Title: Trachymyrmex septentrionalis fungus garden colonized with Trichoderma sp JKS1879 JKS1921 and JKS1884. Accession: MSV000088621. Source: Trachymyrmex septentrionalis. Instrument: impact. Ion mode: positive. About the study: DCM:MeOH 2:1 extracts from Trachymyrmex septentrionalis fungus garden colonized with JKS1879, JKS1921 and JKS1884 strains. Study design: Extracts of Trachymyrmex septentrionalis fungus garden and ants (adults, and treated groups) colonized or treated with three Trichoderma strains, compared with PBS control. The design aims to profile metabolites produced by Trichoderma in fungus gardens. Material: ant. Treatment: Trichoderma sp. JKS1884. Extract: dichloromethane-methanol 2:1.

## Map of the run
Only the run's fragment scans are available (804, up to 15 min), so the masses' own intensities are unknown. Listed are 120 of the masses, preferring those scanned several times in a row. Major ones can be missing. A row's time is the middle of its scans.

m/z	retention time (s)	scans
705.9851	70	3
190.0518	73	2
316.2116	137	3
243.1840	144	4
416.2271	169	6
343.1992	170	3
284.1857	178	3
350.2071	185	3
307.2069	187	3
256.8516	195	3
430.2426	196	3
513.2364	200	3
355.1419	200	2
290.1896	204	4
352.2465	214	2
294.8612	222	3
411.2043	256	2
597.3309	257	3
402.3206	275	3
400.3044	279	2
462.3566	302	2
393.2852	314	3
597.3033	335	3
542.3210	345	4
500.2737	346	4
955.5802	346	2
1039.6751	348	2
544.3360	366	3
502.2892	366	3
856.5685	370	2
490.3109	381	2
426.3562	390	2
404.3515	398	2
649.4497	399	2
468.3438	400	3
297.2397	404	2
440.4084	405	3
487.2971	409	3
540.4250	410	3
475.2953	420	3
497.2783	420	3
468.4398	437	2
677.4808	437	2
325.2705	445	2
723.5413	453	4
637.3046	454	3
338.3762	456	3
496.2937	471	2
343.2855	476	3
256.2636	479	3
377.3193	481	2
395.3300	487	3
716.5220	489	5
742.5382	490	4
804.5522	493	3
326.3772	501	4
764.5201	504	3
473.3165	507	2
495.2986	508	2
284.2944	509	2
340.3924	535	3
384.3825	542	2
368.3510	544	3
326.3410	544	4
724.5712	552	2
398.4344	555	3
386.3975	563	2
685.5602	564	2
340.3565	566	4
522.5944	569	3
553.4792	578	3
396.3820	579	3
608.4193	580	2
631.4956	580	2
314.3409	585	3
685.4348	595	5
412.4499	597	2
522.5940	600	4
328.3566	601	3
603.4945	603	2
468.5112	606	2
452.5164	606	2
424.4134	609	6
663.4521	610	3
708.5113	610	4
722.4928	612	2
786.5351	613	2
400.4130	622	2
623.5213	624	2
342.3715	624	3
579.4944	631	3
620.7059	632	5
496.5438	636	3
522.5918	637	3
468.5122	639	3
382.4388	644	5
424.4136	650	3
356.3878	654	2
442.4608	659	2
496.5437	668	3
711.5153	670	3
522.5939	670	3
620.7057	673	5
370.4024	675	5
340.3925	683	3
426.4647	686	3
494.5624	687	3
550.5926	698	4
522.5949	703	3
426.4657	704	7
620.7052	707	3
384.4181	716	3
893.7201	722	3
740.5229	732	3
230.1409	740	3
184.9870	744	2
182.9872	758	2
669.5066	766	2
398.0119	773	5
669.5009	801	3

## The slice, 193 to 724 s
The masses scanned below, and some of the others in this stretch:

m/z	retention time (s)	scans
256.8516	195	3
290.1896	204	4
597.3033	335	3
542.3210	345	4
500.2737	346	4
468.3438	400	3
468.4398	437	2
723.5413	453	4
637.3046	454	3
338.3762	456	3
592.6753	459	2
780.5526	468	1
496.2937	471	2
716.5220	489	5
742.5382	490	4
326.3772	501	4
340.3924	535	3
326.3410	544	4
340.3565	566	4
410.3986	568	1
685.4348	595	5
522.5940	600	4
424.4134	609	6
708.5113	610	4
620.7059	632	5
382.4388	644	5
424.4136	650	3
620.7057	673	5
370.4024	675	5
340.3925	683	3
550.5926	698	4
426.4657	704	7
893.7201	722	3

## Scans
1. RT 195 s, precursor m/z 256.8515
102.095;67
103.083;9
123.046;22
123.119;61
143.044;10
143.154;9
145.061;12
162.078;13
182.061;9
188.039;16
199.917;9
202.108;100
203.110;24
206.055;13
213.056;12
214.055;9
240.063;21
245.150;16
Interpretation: No confident formula. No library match.

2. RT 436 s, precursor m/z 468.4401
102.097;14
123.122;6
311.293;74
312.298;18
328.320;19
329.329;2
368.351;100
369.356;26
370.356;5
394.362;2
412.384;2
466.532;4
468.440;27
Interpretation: The ion is C29H58NO3+. This scan alone may not settle the call.

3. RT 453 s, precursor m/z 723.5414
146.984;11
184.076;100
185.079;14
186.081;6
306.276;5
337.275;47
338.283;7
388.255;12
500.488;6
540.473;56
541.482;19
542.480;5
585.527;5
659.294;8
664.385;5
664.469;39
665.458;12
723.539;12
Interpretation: Ion formula probably C41H76N2O6P+.
Peaks: m/z 146.984 C4H4O4P+ | m/z 184.076 C12H10NO+ | m/z 337.275 C21H37O3+ | m/z 338.283 C17H41NO3P+ | m/z 500.488 C34H62NO+ | m/z 664.469 C38H67NO6P+ loss of C3H9N

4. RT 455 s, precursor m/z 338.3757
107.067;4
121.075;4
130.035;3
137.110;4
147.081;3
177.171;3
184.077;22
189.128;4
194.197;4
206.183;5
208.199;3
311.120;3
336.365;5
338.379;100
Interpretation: Ion formula probably C23H48N+. This scan alone may not settle the call.

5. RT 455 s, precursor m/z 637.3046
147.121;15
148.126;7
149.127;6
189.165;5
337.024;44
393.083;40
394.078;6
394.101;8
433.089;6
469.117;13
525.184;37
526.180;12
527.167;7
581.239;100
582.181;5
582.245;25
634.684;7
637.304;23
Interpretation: No confident formula. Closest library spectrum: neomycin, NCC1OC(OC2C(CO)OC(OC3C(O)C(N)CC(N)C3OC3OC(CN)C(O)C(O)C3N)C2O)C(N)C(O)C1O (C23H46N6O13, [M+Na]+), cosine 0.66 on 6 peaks; too weak to name it.

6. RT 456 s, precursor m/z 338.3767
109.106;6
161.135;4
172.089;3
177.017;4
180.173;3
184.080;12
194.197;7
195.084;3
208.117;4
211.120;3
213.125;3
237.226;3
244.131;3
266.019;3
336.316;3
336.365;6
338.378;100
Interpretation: Ion formula probably C23H48N+. This scan alone may not settle the call.

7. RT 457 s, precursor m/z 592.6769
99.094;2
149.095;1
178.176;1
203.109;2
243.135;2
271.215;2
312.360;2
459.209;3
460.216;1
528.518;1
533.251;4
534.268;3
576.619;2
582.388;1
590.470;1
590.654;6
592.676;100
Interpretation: Ion formula probably C41H86N+. This scan alone may not settle the call.

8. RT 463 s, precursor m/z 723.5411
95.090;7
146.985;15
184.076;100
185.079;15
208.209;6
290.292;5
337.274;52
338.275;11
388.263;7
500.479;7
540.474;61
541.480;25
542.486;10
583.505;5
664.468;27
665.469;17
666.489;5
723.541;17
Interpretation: Likely formula C41H75N2O6P ([M+H]+, ion C41H76N2O6P+).
Peaks: m/z 146.985 C4H4O4P+ | m/z 665.469 C37H66N2O6P+ loss of C4H10 | m/z 666.489 C38H69NO6P+ loss of C3H7N | m/z 723.541 precursor

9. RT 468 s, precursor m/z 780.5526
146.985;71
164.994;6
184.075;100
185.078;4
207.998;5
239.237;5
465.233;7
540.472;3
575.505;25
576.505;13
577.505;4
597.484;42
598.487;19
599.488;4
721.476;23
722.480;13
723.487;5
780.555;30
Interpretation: Ion formula probably C42H80NNaO8P+. Likely class: Glycerophospholipids.
Peaks: m/z 146.985 C4H4O4P+ | m/z 164.994 C2H7NaO5P+ | m/z 207.998 C3H8NNaO6P+ | m/z 239.237 C16H31O+ | m/z 576.505 C36H66NO4+ | m/z 721.476 C39H71NaO8P+ loss of C3H9N | m/z 722.480 C38H70NNaO8P+ loss of C4H10 | m/z 780.555 precursor

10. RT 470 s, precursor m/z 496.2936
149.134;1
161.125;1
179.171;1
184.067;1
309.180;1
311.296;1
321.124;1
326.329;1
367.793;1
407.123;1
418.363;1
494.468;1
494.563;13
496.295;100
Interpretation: Ion formula probably C28H44NNaO3P+. Another ion of the same compound would help confirm this.

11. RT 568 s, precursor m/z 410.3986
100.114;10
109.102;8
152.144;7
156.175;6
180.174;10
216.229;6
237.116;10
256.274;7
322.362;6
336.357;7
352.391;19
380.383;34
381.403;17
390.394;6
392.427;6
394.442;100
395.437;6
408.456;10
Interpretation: Low-mass fragments fit 156.175 C10H22N+, 152.144 C10H18N+, 109.102 C8H13+. No confident formula. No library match.

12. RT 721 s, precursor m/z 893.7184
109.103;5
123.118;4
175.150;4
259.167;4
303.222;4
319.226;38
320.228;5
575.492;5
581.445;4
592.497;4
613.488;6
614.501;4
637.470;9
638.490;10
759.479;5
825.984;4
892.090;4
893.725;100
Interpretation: Low-mass fragments fit 123.118 C9H15+, 109.103 C8H13+. No confident formula. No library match.

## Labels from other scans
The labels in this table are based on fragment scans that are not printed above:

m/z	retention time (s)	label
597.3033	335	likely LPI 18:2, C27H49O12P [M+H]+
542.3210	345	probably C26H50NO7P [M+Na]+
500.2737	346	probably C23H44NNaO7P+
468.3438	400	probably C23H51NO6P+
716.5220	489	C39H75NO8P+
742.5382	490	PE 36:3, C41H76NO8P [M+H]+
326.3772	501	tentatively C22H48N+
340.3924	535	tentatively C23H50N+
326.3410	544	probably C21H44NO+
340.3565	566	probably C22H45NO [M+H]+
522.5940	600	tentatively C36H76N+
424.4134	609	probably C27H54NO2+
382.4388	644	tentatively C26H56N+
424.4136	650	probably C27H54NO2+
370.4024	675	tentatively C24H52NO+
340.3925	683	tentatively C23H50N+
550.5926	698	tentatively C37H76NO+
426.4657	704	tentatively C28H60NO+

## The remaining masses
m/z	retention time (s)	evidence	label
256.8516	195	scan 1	no label
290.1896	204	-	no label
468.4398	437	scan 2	probably C29H58NO3+
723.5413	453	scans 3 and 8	probably C41H75N2O6P [M+H]+
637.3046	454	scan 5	no label
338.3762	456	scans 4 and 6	tentatively C23H48N+
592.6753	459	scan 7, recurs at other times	tentatively C41H86N+ (perhaps background, or a peak's tail)
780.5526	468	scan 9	tentatively C42H80NNaO8P+
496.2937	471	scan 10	tentatively C28H44NNaO3P+
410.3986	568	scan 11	no label
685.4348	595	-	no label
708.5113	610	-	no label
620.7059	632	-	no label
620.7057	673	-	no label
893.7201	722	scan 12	no label